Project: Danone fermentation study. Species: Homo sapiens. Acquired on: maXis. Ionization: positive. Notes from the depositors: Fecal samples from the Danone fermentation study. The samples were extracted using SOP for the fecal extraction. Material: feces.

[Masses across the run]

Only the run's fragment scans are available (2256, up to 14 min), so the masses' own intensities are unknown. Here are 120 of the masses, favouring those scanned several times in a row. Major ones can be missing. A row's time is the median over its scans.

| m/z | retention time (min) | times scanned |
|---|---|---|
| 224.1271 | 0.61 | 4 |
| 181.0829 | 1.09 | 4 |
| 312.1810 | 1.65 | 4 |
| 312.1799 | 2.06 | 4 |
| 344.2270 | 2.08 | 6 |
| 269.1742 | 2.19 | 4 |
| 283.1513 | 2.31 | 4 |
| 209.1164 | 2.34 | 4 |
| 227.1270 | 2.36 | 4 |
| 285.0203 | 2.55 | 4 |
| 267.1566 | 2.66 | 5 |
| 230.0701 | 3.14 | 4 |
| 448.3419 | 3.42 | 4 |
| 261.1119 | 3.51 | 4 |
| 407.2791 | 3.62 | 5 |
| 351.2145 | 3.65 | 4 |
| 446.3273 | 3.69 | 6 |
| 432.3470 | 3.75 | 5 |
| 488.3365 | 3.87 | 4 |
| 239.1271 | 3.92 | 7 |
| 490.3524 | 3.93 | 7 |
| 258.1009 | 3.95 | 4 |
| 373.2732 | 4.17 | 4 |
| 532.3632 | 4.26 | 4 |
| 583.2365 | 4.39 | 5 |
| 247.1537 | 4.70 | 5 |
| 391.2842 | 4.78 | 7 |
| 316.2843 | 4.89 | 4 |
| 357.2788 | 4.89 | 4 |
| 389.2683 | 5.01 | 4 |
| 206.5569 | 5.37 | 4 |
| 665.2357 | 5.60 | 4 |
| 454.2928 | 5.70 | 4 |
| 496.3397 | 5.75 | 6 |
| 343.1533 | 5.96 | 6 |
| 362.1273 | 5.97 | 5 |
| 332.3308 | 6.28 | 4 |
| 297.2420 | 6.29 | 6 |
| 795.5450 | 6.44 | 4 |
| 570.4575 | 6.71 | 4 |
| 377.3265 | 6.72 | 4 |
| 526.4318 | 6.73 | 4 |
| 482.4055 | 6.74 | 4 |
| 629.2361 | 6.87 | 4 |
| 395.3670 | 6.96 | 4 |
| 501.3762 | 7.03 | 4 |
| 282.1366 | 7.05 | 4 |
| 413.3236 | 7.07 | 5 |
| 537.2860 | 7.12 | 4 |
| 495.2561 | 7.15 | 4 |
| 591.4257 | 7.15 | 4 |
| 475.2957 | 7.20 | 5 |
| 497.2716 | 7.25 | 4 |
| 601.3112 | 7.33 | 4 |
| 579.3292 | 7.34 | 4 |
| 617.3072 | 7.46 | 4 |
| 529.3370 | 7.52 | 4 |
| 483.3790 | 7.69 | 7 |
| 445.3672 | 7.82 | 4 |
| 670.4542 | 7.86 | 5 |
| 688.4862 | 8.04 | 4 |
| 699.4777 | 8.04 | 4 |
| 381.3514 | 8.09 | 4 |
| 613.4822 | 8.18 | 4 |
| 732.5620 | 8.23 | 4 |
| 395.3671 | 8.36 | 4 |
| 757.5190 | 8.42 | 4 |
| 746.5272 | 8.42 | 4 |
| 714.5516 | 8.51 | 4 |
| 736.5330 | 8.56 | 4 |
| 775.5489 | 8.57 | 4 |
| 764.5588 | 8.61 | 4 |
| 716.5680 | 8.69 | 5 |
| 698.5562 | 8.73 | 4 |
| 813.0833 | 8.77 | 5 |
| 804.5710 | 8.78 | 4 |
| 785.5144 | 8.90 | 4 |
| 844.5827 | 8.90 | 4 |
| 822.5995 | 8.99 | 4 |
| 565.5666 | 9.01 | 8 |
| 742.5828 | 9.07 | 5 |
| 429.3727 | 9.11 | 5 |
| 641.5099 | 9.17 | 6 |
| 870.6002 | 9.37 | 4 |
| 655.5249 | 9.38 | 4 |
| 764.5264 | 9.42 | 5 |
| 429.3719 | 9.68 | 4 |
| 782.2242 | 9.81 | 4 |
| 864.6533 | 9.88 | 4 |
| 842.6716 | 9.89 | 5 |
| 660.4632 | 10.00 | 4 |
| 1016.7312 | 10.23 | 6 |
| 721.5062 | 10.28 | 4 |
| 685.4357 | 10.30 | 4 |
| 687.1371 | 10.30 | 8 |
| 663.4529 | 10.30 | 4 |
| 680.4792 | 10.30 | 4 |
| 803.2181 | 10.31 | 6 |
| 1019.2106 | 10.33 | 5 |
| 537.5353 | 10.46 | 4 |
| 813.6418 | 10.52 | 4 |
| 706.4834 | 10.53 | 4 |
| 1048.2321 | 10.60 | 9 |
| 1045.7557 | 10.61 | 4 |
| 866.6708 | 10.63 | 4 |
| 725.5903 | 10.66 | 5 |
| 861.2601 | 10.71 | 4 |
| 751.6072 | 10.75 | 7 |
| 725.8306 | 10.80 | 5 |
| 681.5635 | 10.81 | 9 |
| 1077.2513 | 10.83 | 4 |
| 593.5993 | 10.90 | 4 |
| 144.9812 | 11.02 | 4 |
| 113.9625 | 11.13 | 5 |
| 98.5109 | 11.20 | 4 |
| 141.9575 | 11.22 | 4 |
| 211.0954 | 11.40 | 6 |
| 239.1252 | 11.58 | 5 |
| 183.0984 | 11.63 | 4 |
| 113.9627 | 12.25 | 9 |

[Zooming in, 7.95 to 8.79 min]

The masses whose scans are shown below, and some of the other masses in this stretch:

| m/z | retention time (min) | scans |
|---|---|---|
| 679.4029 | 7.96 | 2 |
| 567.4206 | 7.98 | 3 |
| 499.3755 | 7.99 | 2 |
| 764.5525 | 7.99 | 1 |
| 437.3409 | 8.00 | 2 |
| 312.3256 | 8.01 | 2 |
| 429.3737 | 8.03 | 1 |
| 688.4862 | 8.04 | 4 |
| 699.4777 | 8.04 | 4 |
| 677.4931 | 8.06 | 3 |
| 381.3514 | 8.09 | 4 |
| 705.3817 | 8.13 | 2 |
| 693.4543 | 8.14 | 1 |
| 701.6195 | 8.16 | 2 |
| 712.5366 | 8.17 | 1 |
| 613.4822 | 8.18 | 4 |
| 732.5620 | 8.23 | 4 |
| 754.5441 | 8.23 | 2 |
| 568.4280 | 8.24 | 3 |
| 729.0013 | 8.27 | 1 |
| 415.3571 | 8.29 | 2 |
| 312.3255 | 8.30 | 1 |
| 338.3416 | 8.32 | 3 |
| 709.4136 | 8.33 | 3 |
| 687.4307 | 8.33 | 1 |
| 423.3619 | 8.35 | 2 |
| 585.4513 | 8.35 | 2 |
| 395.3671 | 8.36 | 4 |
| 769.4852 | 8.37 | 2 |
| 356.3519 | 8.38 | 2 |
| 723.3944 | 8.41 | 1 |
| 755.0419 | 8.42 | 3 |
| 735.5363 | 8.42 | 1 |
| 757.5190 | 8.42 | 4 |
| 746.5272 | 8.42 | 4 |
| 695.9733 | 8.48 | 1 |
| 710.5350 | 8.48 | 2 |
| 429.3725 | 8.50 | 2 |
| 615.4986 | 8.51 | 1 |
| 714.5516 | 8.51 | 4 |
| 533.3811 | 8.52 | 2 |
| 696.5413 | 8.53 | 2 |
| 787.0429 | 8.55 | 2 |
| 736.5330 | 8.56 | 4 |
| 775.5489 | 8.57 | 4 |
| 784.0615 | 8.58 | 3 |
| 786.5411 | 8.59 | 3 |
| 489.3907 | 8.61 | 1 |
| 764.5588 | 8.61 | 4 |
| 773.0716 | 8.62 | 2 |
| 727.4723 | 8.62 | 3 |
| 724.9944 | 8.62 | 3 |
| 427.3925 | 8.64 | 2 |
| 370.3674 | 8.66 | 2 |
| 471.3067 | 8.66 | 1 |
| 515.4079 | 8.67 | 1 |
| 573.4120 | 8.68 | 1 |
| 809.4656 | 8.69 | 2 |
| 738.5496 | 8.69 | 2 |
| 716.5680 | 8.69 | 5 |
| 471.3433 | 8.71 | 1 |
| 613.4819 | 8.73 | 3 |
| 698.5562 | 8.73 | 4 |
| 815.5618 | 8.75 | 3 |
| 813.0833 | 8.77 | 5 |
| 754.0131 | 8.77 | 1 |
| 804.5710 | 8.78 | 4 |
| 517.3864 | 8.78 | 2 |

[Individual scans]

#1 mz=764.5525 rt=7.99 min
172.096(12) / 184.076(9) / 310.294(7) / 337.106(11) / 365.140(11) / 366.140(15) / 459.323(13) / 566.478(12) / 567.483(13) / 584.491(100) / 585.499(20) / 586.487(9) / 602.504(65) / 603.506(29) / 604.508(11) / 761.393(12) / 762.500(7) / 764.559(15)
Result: Ion formula probably C38H79NNaO12+. Another ion of the same compound would help confirm this.

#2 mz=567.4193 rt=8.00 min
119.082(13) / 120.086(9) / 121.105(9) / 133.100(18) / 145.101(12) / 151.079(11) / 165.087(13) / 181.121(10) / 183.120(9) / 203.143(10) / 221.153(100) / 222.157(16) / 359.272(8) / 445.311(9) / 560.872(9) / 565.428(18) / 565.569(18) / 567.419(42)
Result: Ion formula probably C40H55O2+. (p = 0.58). Class: Prenol lipids.
Chance of each structure for C40H54O2 [M+H]+: 0.10 3'-Hydroxyechinenone, CC(C=CC=C(C)C=CC1=C(C)CC(O)CC1(C)C)=CC=CC=C(C)C=CC=C(C)C=CC1=C(C)C(=O)CCC1(C)C | 0.03 4'-hydroxyechinenone, CC(C=CC=C(C)C=CC1=C(C)C(=O)CCC1(C)C)=CC=CC=C(C)C=CC=C(C)C=CC1=C(C)C(O)CCC1(C)C | 0.87 none of these
Annotated peaks: 133.100 C10H13+ | 145.101 C11H13+ | 181.121 C11H17O2+ | 203.143 C14H19O+ | 221.153 C14H21O2+ | 359.272 C27H35+ | 567.419 C40H55O2+ (precursor)

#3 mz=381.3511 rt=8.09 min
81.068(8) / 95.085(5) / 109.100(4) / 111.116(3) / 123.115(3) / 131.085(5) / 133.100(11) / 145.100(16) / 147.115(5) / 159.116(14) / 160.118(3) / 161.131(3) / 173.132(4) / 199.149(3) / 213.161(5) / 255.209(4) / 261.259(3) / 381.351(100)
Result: Ion formula C28H45+; adduct and structure open. (p = 0.97). Class: Steroids and steroid derivatives.
Annotated peaks: 95.085 C7H11+ | 109.100 C8H13+ | 111.116 C8H15+ | 123.115 C9H15+ | 131.085 C10H11+ | 133.100 C10H13+ | 145.100 C11H13+ | 159.116 C12H15+ | 161.131 C12H17+ | 173.132 C13H17+ | 255.209 C19H27+ | 381.351 C28H45+ (precursor)

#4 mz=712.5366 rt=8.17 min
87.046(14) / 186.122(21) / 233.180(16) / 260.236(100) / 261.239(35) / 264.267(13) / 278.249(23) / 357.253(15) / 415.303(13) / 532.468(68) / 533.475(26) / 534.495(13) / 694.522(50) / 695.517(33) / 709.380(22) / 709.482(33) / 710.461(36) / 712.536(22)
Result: Tentatively the lipid HexCer 34:3;O3 (C40H73NO9, [M+H]+). (p = 0.61).
Annotated peaks: 260.236 C18H30N+ | 264.267 C18H34N+ | 415.303 C23H43O6+ | 532.468 C34H62NO3+ | 694.522 C40H72NO8+ (H2O lost) | 712.536 C40H74NO9+ (precursor)

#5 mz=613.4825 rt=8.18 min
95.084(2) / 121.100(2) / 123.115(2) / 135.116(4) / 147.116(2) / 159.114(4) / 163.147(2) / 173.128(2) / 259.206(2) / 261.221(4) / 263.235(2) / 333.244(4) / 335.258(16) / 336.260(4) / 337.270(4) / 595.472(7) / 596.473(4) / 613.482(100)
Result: Likely formula C39H64O5 ([M+H]+, ion C39H65O5+). (p = 0.91). Class: Glycerolipids.
Annotated peaks: 95.084 C7H11+ | 121.100 C9H13+ | 123.115 C9H15+ | 135.116 C10H15+ | 147.116 C11H15+ | 163.147 C12H19+ | 261.221 C18H29O+ | 263.235 C18H31O+ | 335.258 C21H35O3+ | 613.482 C39H65O5+ (precursor)

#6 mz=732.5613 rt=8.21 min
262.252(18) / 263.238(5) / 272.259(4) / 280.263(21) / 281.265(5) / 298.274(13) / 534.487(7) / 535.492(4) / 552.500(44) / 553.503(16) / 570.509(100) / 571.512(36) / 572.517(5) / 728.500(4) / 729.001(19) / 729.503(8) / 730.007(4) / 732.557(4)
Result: Ion formula C40H78NO10+; adduct and structure open.

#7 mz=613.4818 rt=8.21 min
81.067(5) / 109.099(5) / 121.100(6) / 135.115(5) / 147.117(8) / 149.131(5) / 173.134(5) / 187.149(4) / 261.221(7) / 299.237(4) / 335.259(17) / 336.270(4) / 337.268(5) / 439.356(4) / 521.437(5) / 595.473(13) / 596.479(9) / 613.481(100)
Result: Ion formula probably C39H65O5+.

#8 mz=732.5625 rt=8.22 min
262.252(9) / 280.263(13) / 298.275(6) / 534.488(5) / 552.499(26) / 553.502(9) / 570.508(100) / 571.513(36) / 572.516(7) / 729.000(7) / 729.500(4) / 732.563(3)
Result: Likely formula C40H77NO10 ([M+H]+, ion C40H78NO10+). (p = 0.96). Class: Sphingolipids.
Annotated peaks: 262.252 C18H32N+ | 280.263 C18H34NO+ | 570.508 C34H68NO5+ | 732.563 C40H78NO10+ (precursor)

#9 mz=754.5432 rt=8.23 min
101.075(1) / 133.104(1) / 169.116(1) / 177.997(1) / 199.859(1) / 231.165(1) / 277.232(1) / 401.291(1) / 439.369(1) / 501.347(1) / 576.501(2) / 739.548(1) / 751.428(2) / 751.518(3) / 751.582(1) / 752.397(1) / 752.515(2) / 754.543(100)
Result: Elutes with scan 8, and together they fit one molecule, C40H77NO10, as [M+H]+ there and [M+Na]+ here. That would make the ion C40H77NNaO10+.

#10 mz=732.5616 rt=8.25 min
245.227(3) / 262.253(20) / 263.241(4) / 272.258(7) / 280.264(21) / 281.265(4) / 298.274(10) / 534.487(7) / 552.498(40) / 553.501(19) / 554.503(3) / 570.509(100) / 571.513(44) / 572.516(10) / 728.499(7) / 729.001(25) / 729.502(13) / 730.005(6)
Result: Likely formula C40H77NO10 ([M+H]+, ion C40H78NO10+). (p = 0.91). Class: Sphingolipids.
Annotated peaks: 262.253 C18H32N+ | 272.258 C16H34NO2+ | 298.274 C18H36NO2+ | 534.487 C34H64NO3+ | 552.498 C34H66NO4+ | 570.509 C34H68NO5+

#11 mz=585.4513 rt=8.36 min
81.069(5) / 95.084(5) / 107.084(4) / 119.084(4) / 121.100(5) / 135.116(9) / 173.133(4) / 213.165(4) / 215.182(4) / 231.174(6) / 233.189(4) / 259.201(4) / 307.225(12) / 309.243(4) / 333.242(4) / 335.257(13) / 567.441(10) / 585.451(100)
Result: Ion formula probably C37H61O5+.
Annotated peaks: 81.069 C6H9+ | 119.084 C9H11+ | 121.100 C9H13+ | 135.116 C10H15+ | 231.174 C16H23O+ | 233.189 C16H25O+ | 307.225 C19H31O3+ | 309.243 C19H33O3+ | 333.242 C21H33O3+ | 335.257 C21H35O3+ | 585.451 C37H61O5+ (precursor)

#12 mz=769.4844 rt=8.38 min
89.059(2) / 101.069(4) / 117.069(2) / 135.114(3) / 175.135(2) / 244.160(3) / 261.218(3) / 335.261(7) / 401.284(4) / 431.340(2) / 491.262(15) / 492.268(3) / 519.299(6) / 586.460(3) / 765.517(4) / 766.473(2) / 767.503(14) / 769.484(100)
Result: Small ions: 117.069 C9H9+, 89.059 C4H9O2+.

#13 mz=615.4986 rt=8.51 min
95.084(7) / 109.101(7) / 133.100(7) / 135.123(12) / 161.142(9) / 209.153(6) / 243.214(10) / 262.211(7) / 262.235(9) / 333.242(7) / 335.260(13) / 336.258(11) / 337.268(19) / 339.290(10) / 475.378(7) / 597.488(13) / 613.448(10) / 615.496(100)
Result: Ion formula probably C39H67O5+. A better scan would help confirm this.

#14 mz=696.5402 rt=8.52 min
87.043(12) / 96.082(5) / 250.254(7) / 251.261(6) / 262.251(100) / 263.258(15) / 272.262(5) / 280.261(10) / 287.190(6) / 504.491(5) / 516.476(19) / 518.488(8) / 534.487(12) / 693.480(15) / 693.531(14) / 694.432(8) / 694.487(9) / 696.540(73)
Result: Ion formula C40H74NO8+; adduct and structure open. (p = 1.00). Class: Sphingolipids.
Annotated peaks: 87.043 C4H7O2+ | 262.251 C18H32N+ | 280.261 C18H34NO+ | 516.476 C34H62NO2+ | 518.488 C34H64NO2+ | 534.487 C34H64NO3+ | 696.540 C40H74NO8+ (precursor)

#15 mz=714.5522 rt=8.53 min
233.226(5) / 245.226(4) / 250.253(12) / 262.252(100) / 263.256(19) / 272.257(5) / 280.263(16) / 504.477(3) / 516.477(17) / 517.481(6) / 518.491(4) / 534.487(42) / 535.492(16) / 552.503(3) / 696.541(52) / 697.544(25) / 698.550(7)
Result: Tentatively the lipid HexCer 34:2;O3 (C40H75NO9, [M+H]+). (p = 0.61).
Annotated peaks: 233.226 C17H29+ | 245.226 C18H29+ | 250.253 C17H32N+ | 262.252 C18H32N+ | 272.257 C16H34NO2+ | 280.263 C18H34NO+ | 516.477 C34H62NO2+ | 534.487 C34H64NO3+

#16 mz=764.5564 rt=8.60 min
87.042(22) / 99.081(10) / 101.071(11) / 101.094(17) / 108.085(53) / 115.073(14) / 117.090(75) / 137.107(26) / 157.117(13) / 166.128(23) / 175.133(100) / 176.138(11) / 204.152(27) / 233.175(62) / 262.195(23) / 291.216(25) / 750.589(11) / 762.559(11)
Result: Tentatively the lipid PC 36:4 (C44H80NO8P, [M+H-H2O]+). A better scan would help confirm this. (p = 0.68).
Annotated peaks: 117.090 C6H13O2+ | 175.133 C9H19O3+ | 233.175 C15H23NO+•

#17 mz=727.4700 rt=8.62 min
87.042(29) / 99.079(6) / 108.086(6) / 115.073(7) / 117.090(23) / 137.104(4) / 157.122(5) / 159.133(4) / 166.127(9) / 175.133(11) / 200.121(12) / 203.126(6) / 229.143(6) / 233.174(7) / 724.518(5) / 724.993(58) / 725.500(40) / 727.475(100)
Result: Small ions: 157.122 C9H17O2+.

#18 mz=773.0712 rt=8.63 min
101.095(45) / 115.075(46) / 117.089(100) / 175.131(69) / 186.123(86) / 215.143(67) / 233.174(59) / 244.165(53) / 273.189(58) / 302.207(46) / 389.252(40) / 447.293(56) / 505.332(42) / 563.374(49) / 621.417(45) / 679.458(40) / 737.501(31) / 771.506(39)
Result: Small ions: 115.075 C6H11O2+.

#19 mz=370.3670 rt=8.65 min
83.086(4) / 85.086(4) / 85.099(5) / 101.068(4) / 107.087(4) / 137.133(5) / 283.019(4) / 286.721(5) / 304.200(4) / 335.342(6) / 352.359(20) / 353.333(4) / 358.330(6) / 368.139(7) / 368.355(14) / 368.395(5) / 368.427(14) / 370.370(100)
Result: Small ions: 83.086 C6H11+.

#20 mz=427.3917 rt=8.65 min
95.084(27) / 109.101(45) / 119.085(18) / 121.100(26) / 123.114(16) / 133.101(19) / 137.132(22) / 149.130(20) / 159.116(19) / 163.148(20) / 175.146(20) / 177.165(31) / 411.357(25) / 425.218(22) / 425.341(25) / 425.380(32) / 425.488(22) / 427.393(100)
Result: Ion formula C30H51O+; adduct and structure open.

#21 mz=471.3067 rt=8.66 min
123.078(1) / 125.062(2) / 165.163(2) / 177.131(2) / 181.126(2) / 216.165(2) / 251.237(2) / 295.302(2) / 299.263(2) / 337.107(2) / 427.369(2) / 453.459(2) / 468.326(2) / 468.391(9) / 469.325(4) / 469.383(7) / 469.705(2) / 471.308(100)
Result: Small ions: 165.163 C12H21+.

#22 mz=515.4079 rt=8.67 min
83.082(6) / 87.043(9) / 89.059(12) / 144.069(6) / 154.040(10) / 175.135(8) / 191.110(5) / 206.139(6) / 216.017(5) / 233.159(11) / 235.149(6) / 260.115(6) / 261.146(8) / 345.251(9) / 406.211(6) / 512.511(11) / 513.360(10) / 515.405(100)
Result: Ion formula probably C33H55O4+.

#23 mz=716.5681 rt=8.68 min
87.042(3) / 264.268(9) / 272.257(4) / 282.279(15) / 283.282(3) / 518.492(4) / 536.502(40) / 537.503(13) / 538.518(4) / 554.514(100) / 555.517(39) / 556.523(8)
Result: Ion formula C40H78NO9+; adduct and structure open. (p = 0.97).
Annotated peaks: 264.268 C18H34N+ | 282.279 C18H36NO+ | 518.492 C34H64NO2+ | 536.502 C34H66NO3+ | 554.514 C34H68NO4+

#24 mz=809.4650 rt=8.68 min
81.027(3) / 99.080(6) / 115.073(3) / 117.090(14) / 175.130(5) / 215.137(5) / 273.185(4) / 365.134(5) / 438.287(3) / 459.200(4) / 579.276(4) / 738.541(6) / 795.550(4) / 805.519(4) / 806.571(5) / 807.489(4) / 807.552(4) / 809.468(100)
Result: Ion formula probably C43H69O14+. A better scan would help confirm this.

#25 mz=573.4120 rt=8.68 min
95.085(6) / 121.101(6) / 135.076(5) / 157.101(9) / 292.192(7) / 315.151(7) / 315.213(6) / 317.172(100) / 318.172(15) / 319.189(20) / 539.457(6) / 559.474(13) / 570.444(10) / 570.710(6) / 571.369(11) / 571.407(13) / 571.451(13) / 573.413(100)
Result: Ion formula probably C35H57O6+. A better scan would help confirm this. (p = 0.81).
Annotated peaks: 95.085 C7H11+ | 121.101 C9H13+ | 157.101 C12H13+ | 315.213 C17H31O5+ | 317.172 C19H25O4+ | 319.189 C19H27O4+ | 573.413 C35H57O6+ (precursor)

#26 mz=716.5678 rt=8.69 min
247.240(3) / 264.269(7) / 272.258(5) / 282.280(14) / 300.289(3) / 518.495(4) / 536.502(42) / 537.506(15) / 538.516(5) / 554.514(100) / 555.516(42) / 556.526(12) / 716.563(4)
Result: Ion formula C40H78NO9+; adduct and structure open. (p = 0.97).
Annotated peaks: 272.258 C16H34NO2+ | 536.502 C34H66NO3+ | 538.516 C34H68NO3+ | 554.514 C34H68NO4+ | 556.526 C34H70NO4+ | 716.563 C40H78NO9+ (precursor)

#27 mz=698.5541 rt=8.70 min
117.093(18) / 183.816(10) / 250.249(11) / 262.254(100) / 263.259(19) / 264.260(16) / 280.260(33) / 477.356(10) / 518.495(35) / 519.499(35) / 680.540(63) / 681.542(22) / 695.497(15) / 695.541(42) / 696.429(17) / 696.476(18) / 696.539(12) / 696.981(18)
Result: Ion formula C40H76NO8+; adduct and structure open.

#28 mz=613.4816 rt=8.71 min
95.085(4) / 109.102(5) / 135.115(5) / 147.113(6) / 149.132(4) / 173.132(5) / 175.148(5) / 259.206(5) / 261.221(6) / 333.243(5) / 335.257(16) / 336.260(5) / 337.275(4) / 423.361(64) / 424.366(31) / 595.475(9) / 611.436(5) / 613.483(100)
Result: Likely formula C39H64O5 ([M+H]+, ion C39H65O5+). (p = 0.91). Class: Glycerolipids.
Annotated peaks: 95.085 C7H11+ | 135.115 C10H15+ | 149.132 C11H17+ | 173.132 C13H17+ | 175.148 C13H19+ | 261.221 C18H29O+ | 335.257 C21H35O3+ | 423.361 C30H47O+ | 613.483 C39H65O5+ (precursor)

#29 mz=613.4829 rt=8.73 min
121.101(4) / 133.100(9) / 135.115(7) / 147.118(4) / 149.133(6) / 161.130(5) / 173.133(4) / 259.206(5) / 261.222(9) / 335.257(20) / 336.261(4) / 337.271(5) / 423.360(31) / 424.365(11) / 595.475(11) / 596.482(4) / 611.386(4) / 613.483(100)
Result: Likely formula C39H64O5 ([M+H]+, ion C39H65O5+). (p = 0.94). Class: Glycerolipids.
Annotated peaks: 121.101 C9H13+ | 133.100 C10H13+ | 135.115 C10H15+ | 149.133 C11H17+ | 173.133 C13H17+ | 335.257 C21H35O3+ | 337.271 C21H37O3+ | 423.360 C30H47O+ | 613.483 C39H65O5+ (precursor)

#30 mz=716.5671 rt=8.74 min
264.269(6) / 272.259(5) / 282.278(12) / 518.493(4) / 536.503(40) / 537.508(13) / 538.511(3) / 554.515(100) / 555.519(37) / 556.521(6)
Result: Ion formula C40H78NO9+; adduct and structure open.

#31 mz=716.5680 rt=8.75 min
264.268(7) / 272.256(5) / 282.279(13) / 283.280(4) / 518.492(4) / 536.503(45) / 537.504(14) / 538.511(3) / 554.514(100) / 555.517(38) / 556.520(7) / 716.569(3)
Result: Ion formula C40H78NO9+; adduct and structure open. (p = 0.97).
Annotated peaks: 264.268 C18H34N+ | 272.256 C16H34NO2+ | 282.279 C18H36NO+ | 536.503 C34H66NO3+ | 554.514 C34H68NO4+ | 716.569 C40H78NO9+ (precursor)

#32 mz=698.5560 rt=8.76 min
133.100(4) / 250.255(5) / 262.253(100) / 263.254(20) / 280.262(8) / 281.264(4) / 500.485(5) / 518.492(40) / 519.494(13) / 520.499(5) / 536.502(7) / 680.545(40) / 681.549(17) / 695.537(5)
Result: Likely formula C40H75NO8 ([M+H]+, ion C40H76NO8+). (p = 0.97). Class: Sphingolipids.
Annotated peaks: 262.253 C18H32N+ | 280.262 C18H34NO+ | 518.492 C34H64NO2+ | 536.502 C34H66NO3+ | 680.545 C40H74NO7+ (H2O lost)

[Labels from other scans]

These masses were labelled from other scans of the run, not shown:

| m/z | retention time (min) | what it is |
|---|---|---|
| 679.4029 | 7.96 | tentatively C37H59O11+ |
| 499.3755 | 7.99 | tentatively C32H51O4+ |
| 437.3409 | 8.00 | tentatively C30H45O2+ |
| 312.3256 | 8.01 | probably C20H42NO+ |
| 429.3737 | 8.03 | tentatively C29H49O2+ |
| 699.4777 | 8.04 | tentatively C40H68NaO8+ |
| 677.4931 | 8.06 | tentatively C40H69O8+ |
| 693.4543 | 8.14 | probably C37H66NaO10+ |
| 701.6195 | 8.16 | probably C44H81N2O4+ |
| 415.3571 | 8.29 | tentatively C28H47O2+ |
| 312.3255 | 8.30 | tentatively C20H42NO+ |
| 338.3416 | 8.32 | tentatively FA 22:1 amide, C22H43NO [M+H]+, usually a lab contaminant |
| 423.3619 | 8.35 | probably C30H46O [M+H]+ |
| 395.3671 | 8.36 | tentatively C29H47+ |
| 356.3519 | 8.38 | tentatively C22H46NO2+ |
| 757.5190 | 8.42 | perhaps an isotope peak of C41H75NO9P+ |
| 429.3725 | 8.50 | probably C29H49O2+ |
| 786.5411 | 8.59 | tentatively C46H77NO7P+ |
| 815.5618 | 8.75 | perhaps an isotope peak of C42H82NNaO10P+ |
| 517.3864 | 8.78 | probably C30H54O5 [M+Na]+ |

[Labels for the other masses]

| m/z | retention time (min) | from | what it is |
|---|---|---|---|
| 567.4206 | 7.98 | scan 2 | tentatively C40H55O2+ |
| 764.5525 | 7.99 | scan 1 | tentatively C38H79NNaO12+ |
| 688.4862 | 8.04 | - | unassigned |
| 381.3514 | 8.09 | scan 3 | C28H45+ |
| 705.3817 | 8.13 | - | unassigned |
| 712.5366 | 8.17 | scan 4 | tentatively HexCer 34:3;O3, C40H73NO9 [M+H]+ |
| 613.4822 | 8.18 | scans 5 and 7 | probably C39H64O5 [M+H]+ |
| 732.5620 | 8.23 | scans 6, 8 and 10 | probably C40H77NO10 [M+H]+ |
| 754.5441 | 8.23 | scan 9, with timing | probably [M+Na]+ of the molecule that gives 732.5620 (C40H77NO10) |
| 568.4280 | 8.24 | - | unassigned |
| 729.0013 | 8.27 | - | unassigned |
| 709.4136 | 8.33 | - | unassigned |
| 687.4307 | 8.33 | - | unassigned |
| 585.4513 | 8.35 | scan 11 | tentatively C37H61O5+ |
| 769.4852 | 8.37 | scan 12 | unassigned |
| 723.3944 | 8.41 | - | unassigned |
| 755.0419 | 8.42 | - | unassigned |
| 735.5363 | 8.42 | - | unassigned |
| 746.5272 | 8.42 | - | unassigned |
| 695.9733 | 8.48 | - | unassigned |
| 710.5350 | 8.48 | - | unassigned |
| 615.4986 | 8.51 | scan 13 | tentatively C39H67O5+ |
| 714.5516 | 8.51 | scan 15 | tentatively HexCer 34:2;O3, C40H75NO9 [M+H]+ |
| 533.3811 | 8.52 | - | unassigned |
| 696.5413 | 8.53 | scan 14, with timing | probably [M+H-H2O]+ of the molecule that gives 714.5516 (tentatively HexCer 34:2;O3) |
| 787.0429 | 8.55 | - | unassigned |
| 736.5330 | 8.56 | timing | probably [M+Na]+ of the molecule that gives 714.5516 (tentatively HexCer 34:2;O3) |
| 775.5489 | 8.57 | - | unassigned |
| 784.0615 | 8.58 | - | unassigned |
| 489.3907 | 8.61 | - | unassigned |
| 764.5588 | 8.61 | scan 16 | tentatively PC 36:4, C44H80NO8P [M+H-H2O]+ |
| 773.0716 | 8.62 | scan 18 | unassigned |
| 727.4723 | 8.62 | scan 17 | unassigned |
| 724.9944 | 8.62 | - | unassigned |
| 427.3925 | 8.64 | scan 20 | probably C30H51O+ |
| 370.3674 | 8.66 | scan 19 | unassigned |
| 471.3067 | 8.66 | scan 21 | unassigned |
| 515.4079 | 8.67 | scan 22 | tentatively C33H55O4+ |
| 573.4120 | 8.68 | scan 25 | tentatively C35H57O6+ |
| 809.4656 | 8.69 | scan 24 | tentatively C43H69O14+ |
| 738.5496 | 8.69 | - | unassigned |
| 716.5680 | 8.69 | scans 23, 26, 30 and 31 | C40H78NO9+ |
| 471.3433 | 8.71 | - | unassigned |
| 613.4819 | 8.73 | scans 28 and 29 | probably C39H64O5 [M+H]+ |
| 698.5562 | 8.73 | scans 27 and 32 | probably C40H75NO8 [M+H]+ |
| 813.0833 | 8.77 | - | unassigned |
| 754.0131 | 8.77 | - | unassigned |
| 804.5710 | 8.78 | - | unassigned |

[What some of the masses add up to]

- At 8.23 min, 2 masses probably come from one molecule, C40H77NO10: 732.5620 [M+H]+ and 754.5441 [M+Na]+.
- At 8.51 min, 3 masses probably come from one molecule, tentatively HexCer 34:2;O3 (C40H75NO9): 714.5516 [M+H]+, 736.5330 [M+Na]+ and 696.5413 [M+H-H2O]+.